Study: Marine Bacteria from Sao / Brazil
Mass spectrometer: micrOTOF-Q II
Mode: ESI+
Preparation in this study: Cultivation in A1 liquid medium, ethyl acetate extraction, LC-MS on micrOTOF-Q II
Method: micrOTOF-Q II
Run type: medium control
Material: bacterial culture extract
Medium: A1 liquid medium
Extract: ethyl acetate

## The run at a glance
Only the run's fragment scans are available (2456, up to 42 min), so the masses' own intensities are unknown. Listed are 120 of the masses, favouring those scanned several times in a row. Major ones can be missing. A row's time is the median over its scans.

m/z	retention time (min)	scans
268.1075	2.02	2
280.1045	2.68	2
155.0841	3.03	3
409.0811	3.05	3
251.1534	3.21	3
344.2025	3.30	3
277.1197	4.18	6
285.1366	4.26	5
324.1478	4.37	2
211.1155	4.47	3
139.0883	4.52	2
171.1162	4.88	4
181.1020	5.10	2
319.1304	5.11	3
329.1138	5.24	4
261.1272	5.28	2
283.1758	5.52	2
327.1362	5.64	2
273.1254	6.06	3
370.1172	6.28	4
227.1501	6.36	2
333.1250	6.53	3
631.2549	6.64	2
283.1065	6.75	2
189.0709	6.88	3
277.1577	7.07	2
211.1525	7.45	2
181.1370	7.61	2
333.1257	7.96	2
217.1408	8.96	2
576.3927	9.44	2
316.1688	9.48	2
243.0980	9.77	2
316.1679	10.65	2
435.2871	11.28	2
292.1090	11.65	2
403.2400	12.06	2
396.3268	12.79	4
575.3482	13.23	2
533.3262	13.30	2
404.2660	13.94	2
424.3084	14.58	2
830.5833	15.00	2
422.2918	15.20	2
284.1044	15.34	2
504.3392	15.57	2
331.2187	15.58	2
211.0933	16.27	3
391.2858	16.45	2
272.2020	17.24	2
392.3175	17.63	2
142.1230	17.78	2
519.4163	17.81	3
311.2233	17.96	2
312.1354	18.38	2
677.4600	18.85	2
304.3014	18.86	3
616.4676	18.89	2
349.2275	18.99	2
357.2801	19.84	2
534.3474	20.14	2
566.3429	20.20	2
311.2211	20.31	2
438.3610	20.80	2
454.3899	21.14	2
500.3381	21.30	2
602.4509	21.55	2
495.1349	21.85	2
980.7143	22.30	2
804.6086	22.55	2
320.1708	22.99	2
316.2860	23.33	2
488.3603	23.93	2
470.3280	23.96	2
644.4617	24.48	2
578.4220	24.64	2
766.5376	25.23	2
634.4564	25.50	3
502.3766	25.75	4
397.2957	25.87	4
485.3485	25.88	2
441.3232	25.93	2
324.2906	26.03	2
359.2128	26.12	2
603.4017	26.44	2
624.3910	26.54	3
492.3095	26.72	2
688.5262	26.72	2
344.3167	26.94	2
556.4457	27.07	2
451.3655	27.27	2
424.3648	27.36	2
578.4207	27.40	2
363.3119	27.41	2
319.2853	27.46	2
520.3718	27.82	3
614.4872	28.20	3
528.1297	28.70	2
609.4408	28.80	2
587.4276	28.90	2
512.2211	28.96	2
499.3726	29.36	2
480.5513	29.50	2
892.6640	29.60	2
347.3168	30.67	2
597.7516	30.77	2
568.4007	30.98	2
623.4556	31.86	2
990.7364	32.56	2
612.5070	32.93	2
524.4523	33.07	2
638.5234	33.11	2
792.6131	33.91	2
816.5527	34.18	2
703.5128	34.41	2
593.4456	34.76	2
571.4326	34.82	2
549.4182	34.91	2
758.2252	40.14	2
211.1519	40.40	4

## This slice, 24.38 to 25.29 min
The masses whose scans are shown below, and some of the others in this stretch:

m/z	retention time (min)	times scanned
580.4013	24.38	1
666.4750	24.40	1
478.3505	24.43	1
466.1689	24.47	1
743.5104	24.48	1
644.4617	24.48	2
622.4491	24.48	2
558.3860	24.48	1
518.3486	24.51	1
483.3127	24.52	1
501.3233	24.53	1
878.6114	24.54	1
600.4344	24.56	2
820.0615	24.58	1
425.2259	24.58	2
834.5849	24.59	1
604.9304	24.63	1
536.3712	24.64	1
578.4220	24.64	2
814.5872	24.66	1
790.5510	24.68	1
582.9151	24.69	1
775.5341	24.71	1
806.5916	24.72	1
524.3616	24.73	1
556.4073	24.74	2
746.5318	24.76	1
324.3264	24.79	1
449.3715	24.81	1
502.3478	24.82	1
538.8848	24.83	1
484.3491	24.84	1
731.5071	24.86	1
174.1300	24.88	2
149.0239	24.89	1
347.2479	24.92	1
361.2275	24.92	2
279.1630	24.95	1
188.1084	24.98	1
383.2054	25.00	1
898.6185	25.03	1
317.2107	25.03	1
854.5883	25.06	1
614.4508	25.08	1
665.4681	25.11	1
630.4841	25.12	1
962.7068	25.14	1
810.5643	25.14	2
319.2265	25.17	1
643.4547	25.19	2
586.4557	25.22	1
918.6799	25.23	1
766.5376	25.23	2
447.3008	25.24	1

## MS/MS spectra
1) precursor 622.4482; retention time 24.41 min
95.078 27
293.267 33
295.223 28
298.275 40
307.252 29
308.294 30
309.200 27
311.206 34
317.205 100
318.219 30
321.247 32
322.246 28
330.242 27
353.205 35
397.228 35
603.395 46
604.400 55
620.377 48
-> Not annotated.

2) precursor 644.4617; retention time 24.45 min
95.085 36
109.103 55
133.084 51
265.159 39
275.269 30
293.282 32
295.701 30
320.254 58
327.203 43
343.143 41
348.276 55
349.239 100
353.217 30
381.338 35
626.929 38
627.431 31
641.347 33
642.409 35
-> Mass differences fit NH3 to 627.431. By mass alone: 95.085 C7H11+.

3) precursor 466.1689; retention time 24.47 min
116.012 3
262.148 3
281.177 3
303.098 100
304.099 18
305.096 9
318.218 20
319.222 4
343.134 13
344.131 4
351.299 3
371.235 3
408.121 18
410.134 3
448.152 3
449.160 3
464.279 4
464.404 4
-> Ranked ion formulas (unconfirmed): C26H28NO5S+, score 0.10.

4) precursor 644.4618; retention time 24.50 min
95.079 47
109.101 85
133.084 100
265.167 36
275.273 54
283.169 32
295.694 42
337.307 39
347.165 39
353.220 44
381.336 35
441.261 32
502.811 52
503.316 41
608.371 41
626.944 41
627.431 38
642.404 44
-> Mass differences fit NH3 to 627.431. By mass alone: 109.101 C8H13+.

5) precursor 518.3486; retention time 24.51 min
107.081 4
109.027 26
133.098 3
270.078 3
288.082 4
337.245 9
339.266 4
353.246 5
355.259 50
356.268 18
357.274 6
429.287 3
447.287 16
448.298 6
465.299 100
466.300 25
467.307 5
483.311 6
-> C30H48NO6+; most likely C30H44O6 as [M+NH4]+. No structure assigned.
Assigned peaks: m/z 483.311 C30H43O5+ (H2O + NH3 lost) | m/z 465.299 C30H41O4+ (2 H2O + NH3 lost) | m/z 447.287 C30H39O3+ | m/z 355.259 C24H35O2+ (C6H13NO4 lost) | m/z 353.246 C24H33O2+ (C6H15NO4 lost) | m/z 339.266 C24H35O+ (C6H13NO5 lost) | m/z 109.027 C6H5O2+
Candidates for C30H44O6 [M+NH4]+, with the chance of each: CC(CCC(=O)Oc1ccccc1O)C1CCC2C3C(O)CC4CC(O)CCC4(C)C3CC(O)C12C 0.22 | CC(CCC(=O)Oc1ccc(O)cc1)C1CCC2C3C(O)CC4CC(O)CCC4(C)C3CC(O)C12C (in silico) 0.07 | none of these 0.71

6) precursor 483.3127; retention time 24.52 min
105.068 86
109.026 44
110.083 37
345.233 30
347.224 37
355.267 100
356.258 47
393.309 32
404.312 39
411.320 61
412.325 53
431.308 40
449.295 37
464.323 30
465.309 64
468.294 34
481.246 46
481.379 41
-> Unassigned.

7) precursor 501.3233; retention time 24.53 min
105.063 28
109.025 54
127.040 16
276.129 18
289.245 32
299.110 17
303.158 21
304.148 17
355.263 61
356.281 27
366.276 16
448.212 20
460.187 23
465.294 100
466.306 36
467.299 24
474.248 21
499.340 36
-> Ion formula probably C30H45O6+. Much of the strong signal is not assigned to this ion.

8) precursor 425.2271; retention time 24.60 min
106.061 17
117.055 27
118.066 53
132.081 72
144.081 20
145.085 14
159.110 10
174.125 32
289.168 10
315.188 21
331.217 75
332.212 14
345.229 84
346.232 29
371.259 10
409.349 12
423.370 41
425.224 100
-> By mass alone: 132.081 C9H10N+.

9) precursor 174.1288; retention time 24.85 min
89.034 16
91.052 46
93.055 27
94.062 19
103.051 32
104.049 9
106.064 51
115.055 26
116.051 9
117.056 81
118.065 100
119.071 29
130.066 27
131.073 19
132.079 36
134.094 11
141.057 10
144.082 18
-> C12H16N+; most likely C12H15N as [M+H]+. No structure assigned.
Assigned peaks: m/z 132.079 C9H10N+ (C3H6 lost) | m/z 130.066 C9H8N+ (C3H8 lost) | m/z 118.065 C8H8N+ (C4H8 lost) | m/z 115.055 C9H7+ (C3H9N lost) | m/z 106.064 C7H8N+ (C5H8 lost) | m/z 104.049 C7H6N+ (C5H10 lost)

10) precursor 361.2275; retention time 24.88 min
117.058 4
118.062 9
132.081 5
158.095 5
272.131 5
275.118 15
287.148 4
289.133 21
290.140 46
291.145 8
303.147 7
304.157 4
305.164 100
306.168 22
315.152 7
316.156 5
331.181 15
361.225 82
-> Ranked ion formulas (unconfirmed): C24H29N2O+, score 0.27. Mass differences fit C4H8 to 305.164. By mass alone: 132.081 C9H10N+.

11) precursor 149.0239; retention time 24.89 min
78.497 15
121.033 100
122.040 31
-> Composition C8H5O3+; not identified further. May be an in-source fragment. Much of the strong signal is not assigned to this ion.

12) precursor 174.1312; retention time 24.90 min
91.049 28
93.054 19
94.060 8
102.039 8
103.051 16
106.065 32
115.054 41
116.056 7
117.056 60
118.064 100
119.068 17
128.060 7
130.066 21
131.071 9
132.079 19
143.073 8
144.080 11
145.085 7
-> No confident match or formula.

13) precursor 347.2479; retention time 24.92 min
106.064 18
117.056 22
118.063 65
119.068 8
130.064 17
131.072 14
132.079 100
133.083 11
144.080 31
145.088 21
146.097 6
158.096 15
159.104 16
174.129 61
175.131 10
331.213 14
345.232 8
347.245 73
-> The ion at 174.129 would be the monomer if this is a proton-bound dimer. By mass alone: 158.096 C11H12N+, 144.080 C10H10N+.

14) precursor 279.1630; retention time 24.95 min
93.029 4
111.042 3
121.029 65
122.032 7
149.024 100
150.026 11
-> Tentatively Dibutyl phthalate, CCCCOC(=O)c1ccccc1C(=O)OCCCC or a related isomer (C16H22O4, [M+H]+).
Assigned peaks: m/z 149.024 C8H5O3+ (C8H18O lost) | m/z 121.029 C7H5O2+ (C9H18O2 lost)

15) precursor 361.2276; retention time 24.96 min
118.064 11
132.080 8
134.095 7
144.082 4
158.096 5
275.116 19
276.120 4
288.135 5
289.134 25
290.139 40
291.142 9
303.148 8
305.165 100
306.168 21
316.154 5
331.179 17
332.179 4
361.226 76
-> Ranked ion formulas (unconfirmed): C24H29N2O+, score 0.31. By mass alone: 132.080 C9H10N+.

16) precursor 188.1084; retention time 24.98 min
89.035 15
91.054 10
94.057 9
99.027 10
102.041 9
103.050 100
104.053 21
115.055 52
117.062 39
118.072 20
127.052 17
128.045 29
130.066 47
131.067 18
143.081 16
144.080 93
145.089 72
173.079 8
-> Composition C12H14NO+; not identified further. Much of the strong signal is not assigned to this ion.

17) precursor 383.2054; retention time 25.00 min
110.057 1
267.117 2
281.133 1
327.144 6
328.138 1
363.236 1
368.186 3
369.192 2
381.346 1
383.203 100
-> Ion formula probably C18H32NaO7+.

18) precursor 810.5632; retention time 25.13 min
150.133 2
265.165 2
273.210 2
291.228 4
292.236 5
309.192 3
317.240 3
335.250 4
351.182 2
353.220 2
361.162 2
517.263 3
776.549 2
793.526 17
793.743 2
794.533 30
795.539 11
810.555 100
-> C41H80NO14+; most likely C41H76O14 as [M+NH4]+. No structure assigned. A better scan would help confirm this.
Assigned peaks: m/z 810.555 C41H80NO14+ (precursor) | m/z 793.526 C41H77O14+ (NH3 lost) | m/z 361.162 C20H25O6+ | m/z 291.228 C19H31O2+ | m/z 265.165 C12H25O6+
Candidates for C41H76O14 [M+NH4]+, with the chance of each: CCCCCCCCCc1ccc(OCCOCCOCCOCCOCCOCCOCCOCCOCCOCCOCCOCCOCCO)cc1 0.42 | CCC(C)CCC(CC)c1ccc(OCCOCCOCCOCCOCCOCCOCCOCCOCCOCCOCCOCCOCCO)cc1 0.03 | none of these 0.55

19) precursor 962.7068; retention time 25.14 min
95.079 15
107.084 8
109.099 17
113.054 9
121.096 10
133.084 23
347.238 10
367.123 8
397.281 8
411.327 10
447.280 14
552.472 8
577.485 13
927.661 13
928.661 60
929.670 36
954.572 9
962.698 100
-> Mass differences fit H2O + NH3 to 927.661.

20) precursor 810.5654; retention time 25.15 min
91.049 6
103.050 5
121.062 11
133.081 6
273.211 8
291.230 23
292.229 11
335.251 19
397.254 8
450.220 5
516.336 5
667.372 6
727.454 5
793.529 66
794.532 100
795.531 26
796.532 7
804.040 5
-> Ion formula probably C41H80NO14+.
Assigned peaks: m/z 793.529 C41H77O14+ (NH3 lost) | m/z 516.336 C23H50NO11+ | m/z 450.220 C16H36NO13+ | m/z 291.230 C19H31O2+

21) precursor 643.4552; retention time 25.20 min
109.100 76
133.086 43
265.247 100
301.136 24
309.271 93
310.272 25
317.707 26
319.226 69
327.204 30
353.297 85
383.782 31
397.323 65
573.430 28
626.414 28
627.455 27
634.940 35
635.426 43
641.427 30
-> Unknown.

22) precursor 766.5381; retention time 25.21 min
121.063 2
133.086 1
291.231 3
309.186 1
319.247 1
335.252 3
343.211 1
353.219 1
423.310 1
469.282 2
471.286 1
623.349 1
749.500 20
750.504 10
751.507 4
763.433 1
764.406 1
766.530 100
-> C39H76NO13+; most likely C39H72O13 as [M+NH4]+. No structure assigned.
Assigned peaks: m/z 766.530 C39H76NO13+ (precursor) | m/z 749.500 C39H73O13+ (NH3 lost) | m/z 309.186 C21H25O2+ | m/z 291.231 C19H31O2+ | m/z 133.086 C6H13O3+ | m/z 121.063 C8H9O+
Candidates for C39H72O13 [M+NH4]+, with the chance of each: CCCCCCCCCc1ccc(OCCOCCOCCOCCOCCOCCOCCOCCOCCOCCOCCOCCO)cc1 0.48 | CCCCC(CCCC)c1ccc(OCCOCCOCCOCCOCCOCCOCCOCCOCCOCCOCCOCCO)cc1 0.06 | CCCCCCC(C)(C)c1ccc(OCCOCCOCCOCCOCCOCCOCCOCCOCCOCCOCCOCCO)cc1 0.04 | none of these 0.42

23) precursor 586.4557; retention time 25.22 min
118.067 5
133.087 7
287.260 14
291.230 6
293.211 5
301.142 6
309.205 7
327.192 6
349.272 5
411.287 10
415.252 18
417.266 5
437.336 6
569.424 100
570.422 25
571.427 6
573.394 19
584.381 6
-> Ion formula probably C29H64NO10+.
Assigned peaks: m/z 570.422 C28H60NO10+ (CH4 lost) | m/z 569.424 C29H61O10+ (NH3 lost) | m/z 415.252 C18H39O10+ (C11H25N lost) | m/z 309.205 C18H29O4+ | m/z 293.211 C18H29O3+ | m/z 291.230 C19H31O2+

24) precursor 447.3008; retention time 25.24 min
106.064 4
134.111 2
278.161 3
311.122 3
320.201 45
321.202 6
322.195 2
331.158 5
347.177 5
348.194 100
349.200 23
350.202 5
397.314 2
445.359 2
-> Ion formula probably C29H39N2O2+.
Assigned peaks: m/z 348.194 C23H26NO2+ (C6H13N lost) | m/z 320.201 C22H26NO+ (C7H13NO lost) | m/z 106.064 C7H8N+

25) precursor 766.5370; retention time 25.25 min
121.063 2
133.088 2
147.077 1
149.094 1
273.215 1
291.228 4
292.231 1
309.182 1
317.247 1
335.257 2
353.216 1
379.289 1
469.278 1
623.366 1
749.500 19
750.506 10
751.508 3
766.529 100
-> C39H76NO13+; most likely C39H72O13 as [M+NH4]+. No structure assigned.
Assigned peaks: m/z 766.529 C39H76NO13+ (precursor) | m/z 749.500 C39H73O13+ (NH3 lost) | m/z 623.366 C30H55O13+ (C9H21N lost) | m/z 353.216 C16H33O8+ | m/z 335.257 C21H35O3+ | m/z 309.182 C21H25O2+ | m/z 291.228 C19H31O2+ | m/z 121.063 C8H9O+
Candidates for C39H72O13 [M+NH4]+, with the chance of each: CCCCCCCCCc1ccc(OCCOCCOCCOCCOCCOCCOCCOCCOCCOCCOCCOCCO)cc1 0.48 | CCCCC(CCCC)c1ccc(OCCOCCOCCOCCOCCOCCOCCOCCOCCOCCOCCOCCO)cc1 0.06 | CCCCCCC(C)(C)c1ccc(OCCOCCOCCOCCOCCOCCOCCOCCOCCOCCOCCOCCO)cc1 0.04 | none of these 0.42

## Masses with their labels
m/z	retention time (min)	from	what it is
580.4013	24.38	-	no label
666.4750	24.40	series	probably a PEG-type polymer or detergent, in a series 44.026 Da apart in neutral mass
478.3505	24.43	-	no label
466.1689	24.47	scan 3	no label
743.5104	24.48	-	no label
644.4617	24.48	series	probably a PEG-type polymer or detergent, in a series 44.026 Da apart in neutral mass
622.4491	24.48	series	probably a PEG-type polymer or detergent, in a series 44.026 Da apart in neutral mass
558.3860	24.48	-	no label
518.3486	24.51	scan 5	probably C30H44O6 [M+NH4]+
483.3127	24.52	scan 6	no label
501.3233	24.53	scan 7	tentatively C30H45O6+ (the spectrum may be mixed)
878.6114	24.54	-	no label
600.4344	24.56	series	probably a PEG-type polymer or detergent, in a series 44.026 Da apart in neutral mass
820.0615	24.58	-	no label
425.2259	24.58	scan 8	no label
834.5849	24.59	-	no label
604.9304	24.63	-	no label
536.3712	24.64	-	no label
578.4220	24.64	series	probably a PEG-type polymer or detergent, in a series 44.026 Da apart in neutral mass
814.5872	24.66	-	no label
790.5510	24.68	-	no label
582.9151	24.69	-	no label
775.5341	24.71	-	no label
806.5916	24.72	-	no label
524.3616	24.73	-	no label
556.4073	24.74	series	probably a PEG-type polymer or detergent, in a series 44.026 Da apart in neutral mass
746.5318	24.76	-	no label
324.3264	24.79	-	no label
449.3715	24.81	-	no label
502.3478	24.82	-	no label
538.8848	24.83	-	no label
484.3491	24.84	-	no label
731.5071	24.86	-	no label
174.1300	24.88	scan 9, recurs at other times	probably C12H15N [M+H]+ (perhaps background, or a peak's tail)
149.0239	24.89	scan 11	probably C8H5O3+ (the spectrum may be mixed)
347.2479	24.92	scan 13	no label
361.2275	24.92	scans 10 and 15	no label
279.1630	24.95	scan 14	tentatively Dibutyl phthalate or an isomer, C16H22O4 [M+H]+, usually a lab contaminant
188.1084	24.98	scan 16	probably C12H14NO+ (the spectrum may be mixed)
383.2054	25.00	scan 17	tentatively C18H32NaO7+
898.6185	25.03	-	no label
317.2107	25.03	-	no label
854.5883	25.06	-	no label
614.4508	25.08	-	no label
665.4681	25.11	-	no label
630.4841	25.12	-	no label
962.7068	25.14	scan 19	no label
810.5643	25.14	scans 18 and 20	probably C41H76O14 [M+NH4]+
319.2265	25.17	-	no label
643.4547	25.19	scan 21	no label
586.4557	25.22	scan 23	tentatively C29H64NO10+
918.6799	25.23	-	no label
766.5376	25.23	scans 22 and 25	probably C39H72O13 [M+NH4]+
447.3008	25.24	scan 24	tentatively C29H39N2O2+